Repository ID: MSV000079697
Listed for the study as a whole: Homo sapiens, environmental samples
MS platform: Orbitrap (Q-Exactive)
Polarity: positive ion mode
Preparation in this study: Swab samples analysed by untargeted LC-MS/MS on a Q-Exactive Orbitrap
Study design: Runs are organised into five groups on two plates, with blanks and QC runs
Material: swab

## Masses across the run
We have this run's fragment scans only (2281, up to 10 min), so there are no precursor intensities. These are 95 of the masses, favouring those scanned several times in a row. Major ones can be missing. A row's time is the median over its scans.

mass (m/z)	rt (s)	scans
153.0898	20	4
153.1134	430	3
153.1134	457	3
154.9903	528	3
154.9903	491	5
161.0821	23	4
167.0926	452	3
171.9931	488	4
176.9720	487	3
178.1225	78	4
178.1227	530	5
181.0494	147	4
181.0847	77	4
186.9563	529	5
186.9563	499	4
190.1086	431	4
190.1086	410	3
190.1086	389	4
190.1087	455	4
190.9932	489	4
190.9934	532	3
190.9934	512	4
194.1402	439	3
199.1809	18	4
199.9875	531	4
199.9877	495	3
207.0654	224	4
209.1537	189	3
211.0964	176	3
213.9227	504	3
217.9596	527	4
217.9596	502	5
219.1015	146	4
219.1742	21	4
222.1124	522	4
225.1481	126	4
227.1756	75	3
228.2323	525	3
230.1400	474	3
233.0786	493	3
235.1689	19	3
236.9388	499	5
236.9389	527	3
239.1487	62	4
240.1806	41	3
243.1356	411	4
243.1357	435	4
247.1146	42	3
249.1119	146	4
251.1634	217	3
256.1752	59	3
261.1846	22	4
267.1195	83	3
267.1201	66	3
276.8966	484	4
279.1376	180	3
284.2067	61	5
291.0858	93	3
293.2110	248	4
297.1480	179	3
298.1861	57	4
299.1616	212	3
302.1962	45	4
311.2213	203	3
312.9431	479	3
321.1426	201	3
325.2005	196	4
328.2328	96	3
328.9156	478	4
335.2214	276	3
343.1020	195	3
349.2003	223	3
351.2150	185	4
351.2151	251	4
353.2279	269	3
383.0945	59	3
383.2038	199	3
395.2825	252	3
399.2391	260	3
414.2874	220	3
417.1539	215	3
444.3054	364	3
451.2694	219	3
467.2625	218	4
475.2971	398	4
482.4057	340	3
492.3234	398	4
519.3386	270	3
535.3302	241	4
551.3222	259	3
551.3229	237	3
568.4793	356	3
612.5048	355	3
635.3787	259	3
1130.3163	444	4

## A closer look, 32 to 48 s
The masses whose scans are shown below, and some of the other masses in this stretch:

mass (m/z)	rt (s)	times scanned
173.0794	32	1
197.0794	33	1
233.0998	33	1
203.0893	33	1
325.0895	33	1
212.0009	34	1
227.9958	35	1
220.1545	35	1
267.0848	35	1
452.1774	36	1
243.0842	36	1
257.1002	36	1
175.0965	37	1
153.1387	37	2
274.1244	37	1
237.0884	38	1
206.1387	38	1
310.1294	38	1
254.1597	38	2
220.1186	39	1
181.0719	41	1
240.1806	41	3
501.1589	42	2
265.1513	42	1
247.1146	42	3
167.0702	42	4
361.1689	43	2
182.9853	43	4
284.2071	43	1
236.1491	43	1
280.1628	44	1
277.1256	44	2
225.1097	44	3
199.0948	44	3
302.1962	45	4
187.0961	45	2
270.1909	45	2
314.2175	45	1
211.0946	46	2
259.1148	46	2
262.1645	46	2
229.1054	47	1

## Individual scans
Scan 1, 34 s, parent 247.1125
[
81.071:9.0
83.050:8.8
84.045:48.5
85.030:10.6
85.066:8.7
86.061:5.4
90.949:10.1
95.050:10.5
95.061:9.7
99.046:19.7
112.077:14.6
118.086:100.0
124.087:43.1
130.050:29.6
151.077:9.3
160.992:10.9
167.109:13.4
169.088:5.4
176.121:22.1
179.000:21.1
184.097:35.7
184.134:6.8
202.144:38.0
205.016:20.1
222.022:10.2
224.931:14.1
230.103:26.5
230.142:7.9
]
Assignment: Small ions: 130.050 C5H8NO3+, 118.086 C5H12NO2+, 84.045 C4H6NO+. Often a marker: 84.045 (glutamate or glutamine fragment); isomers are possible. No formula scored well. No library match.

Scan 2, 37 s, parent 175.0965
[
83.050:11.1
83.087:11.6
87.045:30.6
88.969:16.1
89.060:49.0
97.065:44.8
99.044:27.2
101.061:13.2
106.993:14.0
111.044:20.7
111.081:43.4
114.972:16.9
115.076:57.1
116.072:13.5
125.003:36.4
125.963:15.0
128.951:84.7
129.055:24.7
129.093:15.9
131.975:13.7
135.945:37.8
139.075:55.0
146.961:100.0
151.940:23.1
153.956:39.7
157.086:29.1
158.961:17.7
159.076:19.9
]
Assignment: C8H15O4+; most likely C8H14O4 as [M+H]+. No structure assigned. Some main peaks are unassigned, so the spectrum may be mixed.

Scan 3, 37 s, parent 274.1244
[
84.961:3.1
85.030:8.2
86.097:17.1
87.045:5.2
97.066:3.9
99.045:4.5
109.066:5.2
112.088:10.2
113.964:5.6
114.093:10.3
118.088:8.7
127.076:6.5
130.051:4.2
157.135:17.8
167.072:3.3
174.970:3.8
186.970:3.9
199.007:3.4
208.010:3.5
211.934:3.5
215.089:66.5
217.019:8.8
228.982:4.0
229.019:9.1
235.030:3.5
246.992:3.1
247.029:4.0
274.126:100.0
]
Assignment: Small ions: 127.076 C7H11O2+, 86.097 C5H12N+. Often a marker: 86.097 (leucine or isoleucine immonium); isomers are possible. No formula scored well. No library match.

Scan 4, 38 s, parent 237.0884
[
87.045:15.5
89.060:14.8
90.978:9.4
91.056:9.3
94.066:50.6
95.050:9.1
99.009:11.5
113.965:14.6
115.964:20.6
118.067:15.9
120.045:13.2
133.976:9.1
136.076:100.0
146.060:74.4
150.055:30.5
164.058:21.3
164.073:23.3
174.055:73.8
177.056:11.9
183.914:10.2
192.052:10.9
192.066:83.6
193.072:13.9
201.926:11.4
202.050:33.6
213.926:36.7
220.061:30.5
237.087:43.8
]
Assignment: Likely calcium adduct ion: CaC7H19NO5+. Estimated probability 0.56.

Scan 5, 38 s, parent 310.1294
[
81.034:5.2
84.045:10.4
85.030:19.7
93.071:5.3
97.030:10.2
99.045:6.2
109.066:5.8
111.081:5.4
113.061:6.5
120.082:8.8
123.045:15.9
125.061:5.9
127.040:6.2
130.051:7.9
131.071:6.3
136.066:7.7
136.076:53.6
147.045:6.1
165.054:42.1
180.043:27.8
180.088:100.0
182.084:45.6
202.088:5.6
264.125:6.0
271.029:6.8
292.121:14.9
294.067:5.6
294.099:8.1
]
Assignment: Best ion formula, uncertain: C15H20NO6+. A better scan would help confirm this.

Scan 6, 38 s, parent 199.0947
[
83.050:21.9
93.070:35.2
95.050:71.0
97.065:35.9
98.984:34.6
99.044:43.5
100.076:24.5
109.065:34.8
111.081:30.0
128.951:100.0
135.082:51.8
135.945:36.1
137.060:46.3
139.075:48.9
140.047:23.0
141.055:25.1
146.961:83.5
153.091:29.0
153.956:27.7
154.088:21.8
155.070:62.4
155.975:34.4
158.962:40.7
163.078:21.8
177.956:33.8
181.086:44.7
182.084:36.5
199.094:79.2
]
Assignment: Mass differences fit H2O to 181.086. Small ions: 155.070 C8H11O3+, 141.055 C7H9O3+. No formula scored well. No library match.

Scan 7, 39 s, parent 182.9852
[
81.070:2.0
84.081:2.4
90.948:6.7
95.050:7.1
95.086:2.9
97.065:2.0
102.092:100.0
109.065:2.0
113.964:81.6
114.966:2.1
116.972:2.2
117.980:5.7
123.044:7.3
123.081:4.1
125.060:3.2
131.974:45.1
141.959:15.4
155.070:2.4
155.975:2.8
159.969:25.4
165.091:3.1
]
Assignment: Likely iron adduct ion: FeC5H7N2O2+. Estimated probability 0.70.

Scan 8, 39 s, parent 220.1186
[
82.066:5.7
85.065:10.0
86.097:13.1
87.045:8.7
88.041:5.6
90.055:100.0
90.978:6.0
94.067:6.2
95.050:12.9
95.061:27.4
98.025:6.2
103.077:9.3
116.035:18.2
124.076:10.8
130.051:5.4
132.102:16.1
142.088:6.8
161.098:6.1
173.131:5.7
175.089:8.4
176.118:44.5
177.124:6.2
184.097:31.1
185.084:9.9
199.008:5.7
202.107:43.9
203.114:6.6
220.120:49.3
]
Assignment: Tentatively pantothenic acid, CC(C)(CO)C(O)C(=O)NCCC(=O)O (C9H17NO5, [M+H]+). Estimated probability 0.53.
Peak formulas, by exact mass:
85.065 = C5H9O+
86.097 = C5H12N+
90.055 = C3H8NO2+
95.050 = C6H7O+
116.035 = C4H6NO3+
124.076 = C7H10NO+
132.102 = C6H14NO2+ (C3H4O3 lost)
184.097 = C9H14NO3+ (2 H2O lost)
202.107 = C9H16NO4+ (H2O lost)
220.120 = C9H18NO5+ (precursor)
Ranked candidates for C9H17NO5 [M+H]+:
pantothenic acid, CC(C)(CO)C(O)C(=O)NCCC(=O)O, p=53%
3-[(3,5-dihydroxy-3-methylpentanoyl)amino]propanoic acid, CC(O)(CCO)CC(=O)NCCC(=O)O, p=9%
3-[(2,4-dihydroxy-4-methylpentanoyl)amino]propanoic acid, CC(C)(O)CC(O)C(=O)NCCC(=O)O, p=6%
other, p=32%

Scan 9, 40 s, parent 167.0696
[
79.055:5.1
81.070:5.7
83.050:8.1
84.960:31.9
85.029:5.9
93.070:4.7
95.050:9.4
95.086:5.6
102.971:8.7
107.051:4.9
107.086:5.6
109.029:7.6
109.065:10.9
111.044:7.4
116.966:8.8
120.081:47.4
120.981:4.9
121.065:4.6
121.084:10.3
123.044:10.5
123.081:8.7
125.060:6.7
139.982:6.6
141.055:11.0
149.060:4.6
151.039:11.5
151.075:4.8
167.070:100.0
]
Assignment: Mass differences fit C2H2O to 125.060, CO2 to 123.081, C3H2O3 to 81.070. Small ions: 141.055 C7H9O3+, 125.060 C7H9O2+, 123.081 C8H11O+, 123.044 C7H7O2+, 121.065 C8H9O+, 111.044 C6H7O2+, 109.065 C7H9O+, 109.029 C6H5O2+, 107.086 C8H11+, 95.086 C7H11+, 95.050 C6H7O+, 93.070 C7H9+, 85.029 C4H5O2+, 83.050 C5H7O+, 81.070 C6H9+, 79.055 C6H7+. No formula scored well. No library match.

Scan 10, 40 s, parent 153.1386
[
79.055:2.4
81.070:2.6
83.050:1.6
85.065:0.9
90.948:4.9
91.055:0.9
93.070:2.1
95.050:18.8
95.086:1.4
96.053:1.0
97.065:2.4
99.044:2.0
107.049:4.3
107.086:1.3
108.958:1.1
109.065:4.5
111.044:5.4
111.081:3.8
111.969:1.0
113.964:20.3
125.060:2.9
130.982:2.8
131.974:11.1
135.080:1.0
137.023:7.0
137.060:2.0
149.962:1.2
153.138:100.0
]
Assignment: Best ion formula, uncertain: C9H17N2+. Another ion of the same compound would help confirm this.

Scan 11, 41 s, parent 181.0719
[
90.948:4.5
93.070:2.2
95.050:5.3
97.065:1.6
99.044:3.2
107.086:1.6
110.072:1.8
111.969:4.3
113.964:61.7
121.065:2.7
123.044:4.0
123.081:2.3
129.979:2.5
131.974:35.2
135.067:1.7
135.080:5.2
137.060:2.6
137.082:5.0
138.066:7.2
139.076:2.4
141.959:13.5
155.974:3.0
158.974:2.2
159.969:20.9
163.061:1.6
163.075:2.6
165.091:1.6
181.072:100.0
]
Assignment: Best ion formula, uncertain: C7H9N4O2+. Some main peaks are unassigned, so the spectrum may be mixed.

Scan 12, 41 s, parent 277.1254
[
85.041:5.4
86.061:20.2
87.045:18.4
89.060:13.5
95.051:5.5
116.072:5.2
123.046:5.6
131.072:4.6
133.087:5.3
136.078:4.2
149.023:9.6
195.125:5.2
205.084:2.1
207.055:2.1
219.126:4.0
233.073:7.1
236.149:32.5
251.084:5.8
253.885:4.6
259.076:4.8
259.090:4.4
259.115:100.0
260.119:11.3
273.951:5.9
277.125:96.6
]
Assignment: Mass differences fit H2O to 259.115. Small ions: 89.060 C4H9O2+, 87.045 C4H7O2+. No formula scored well. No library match.

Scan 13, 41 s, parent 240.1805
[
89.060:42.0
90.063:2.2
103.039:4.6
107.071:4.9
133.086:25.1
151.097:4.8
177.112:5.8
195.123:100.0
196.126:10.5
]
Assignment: Likely 3,6,9,12-Tetraoxatetradecan-1-ol, CCOCCOCCOCCOCCO (C10H22O5, [M+NH4]+). Estimated probability 0.73.
Peak formulas, by exact mass:
89.060 = C4H9O2+
103.039 = C4H7O3+
107.071 = C4H11O3+ from *OCCOCCO
151.097 = C6H15O4+ from *OCCOCCOCCO
177.112 = C8H17O4+
195.123 = C8H19O5+ (C2H7N lost)
Ranked candidates for C10H22O5 [M+NH4]+:
3,6,9,12-Tetraoxatetradecan-1-ol, CCOCCOCCOCCOCCO, p=73%
other, p=27%

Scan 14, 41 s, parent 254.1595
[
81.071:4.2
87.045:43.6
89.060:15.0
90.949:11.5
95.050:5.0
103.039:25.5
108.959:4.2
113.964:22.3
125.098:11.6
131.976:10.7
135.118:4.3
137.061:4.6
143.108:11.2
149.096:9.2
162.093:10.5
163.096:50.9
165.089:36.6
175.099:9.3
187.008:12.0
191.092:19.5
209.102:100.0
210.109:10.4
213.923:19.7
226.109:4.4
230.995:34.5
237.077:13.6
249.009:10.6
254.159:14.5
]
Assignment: C10H24NO6+; most likely C10H20O6 as [M+NH4]+. No structure assigned. Estimated probability 0.77.
Peak formulas, by exact mass:
81.071 = C6H9+
87.045 = C4H7O2+
89.060 = C4H9O2+
103.039 = C4H7O3+
163.096 = C7H15O4+ (C3H9NO2 lost)
191.092 = C8H15O5+
209.102 = C8H17O6+ (C2H7N lost)
254.159 = C10H24NO6+ (precursor)

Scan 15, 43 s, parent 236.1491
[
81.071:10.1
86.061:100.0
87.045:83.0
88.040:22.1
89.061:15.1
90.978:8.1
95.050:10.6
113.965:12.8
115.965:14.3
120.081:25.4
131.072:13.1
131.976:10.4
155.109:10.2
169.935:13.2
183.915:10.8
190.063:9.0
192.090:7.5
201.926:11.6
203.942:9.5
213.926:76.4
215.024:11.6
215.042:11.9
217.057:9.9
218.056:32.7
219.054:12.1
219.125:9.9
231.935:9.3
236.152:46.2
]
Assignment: C10H22NO5+; most likely C10H21NO5 as [M+H]+. No structure assigned.

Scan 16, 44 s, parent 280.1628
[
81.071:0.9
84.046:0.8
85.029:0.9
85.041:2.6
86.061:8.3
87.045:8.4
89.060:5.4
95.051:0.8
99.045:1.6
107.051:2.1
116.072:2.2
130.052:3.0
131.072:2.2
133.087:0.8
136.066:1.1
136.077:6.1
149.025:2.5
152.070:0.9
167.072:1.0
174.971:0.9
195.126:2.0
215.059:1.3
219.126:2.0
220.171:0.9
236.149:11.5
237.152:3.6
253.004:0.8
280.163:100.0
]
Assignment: Best ion formula, uncertain: C12H23N3NaO3+. Another ion of the same compound would help confirm this. Estimated probability 0.78.
Peak formulas, by exact mass:
86.061 = C4H8NO+
87.045 = C4H7O2+
99.045 = C5H7O2+
131.072 = C9H9N+•
152.070 = C8H10NO2+
195.126 = C11H17NO2+•
280.163 = C12H23N3NaO3+ (precursor)

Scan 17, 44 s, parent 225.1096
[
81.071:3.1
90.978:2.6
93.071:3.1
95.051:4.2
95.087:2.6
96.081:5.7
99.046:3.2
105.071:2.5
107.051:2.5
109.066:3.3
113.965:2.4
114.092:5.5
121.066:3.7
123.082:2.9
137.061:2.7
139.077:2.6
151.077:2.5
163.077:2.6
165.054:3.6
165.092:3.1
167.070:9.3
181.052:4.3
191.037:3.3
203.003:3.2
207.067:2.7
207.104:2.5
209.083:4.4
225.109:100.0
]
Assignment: Best ion formula, uncertain: C10H18NaO4+. A better scan would help confirm this.

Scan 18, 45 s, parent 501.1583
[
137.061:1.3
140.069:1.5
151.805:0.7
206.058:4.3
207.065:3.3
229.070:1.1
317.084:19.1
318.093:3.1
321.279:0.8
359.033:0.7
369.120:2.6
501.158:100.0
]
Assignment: Tentatively COc1cc(OC)c(OC2OC(COC3OCC(O)(CO)C3O)C(O)C(O)C2O)c(OC)c1 or a related isomer (C20H30O13, [M+Na]+). Estimated probability 0.51. Likely class: Organooxygen compounds.
Peak formulas, by exact mass:
206.058 = C11H10O4+•
207.065 = C11H11O4+
229.070 = C10H13O6+
317.084 = C11H18NaO9+
501.158 = C20H30NaO13+ (precursor)

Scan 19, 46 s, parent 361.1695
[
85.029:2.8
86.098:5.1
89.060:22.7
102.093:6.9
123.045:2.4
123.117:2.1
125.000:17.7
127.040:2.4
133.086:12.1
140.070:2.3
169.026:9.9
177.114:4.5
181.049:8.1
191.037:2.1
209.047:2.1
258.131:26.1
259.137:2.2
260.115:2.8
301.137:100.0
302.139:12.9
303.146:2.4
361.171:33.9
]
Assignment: Small ions: 89.060 C4H9O2+. Often a marker: 89.060 (polyethylene glycol unit); isomers are possible. No formula scored well. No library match.

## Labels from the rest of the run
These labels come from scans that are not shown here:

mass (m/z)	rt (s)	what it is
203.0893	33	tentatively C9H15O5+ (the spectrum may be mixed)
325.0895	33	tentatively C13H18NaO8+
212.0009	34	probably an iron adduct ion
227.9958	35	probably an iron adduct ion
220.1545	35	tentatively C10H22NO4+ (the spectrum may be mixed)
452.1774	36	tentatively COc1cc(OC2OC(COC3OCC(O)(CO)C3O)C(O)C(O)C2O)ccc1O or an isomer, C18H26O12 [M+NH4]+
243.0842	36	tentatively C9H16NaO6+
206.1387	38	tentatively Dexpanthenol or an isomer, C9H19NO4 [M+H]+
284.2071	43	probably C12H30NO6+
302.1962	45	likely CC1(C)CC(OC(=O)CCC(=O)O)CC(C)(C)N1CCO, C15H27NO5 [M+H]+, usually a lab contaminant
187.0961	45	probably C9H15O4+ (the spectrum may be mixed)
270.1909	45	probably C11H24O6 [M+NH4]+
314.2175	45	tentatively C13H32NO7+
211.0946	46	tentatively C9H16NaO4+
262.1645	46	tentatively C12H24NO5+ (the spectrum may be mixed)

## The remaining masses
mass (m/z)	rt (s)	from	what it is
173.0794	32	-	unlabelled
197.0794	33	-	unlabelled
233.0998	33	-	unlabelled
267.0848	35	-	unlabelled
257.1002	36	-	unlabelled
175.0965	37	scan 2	probably C8H14O4 [M+H]+ (the spectrum may be mixed)
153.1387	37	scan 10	tentatively C9H17N2+
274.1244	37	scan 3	unlabelled
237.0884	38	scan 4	probably a calcium adduct ion
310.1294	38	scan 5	tentatively C15H20NO6+
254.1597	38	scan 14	probably C10H20O6 [M+NH4]+
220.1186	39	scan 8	tentatively pantothenic acid, C9H17NO5 [M+H]+
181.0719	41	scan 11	tentatively C7H9N4O2+ (the spectrum may be mixed)
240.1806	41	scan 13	likely 3,6,9,12-Tetraoxatetradecan-1-ol, C10H22O5 [M+NH4]+, usually a lab contaminant
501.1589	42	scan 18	tentatively COc1cc(OC)c(OC2OC(COC3OCC(O)(CO)C3O)C(O)C(O)C2O)c(OC)c1 or an isomer, C20H30O13 [M+Na]+
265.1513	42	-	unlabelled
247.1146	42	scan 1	unlabelled
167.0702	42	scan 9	unlabelled
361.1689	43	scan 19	unlabelled
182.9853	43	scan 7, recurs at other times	probably an iron adduct ion (perhaps background, or a peak's tail)
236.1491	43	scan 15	probably C10H21NO5 [M+H]+
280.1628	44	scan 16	tentatively C12H23N3NaO3+
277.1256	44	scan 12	unlabelled
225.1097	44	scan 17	tentatively C10H18NaO4+
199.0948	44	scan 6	unlabelled
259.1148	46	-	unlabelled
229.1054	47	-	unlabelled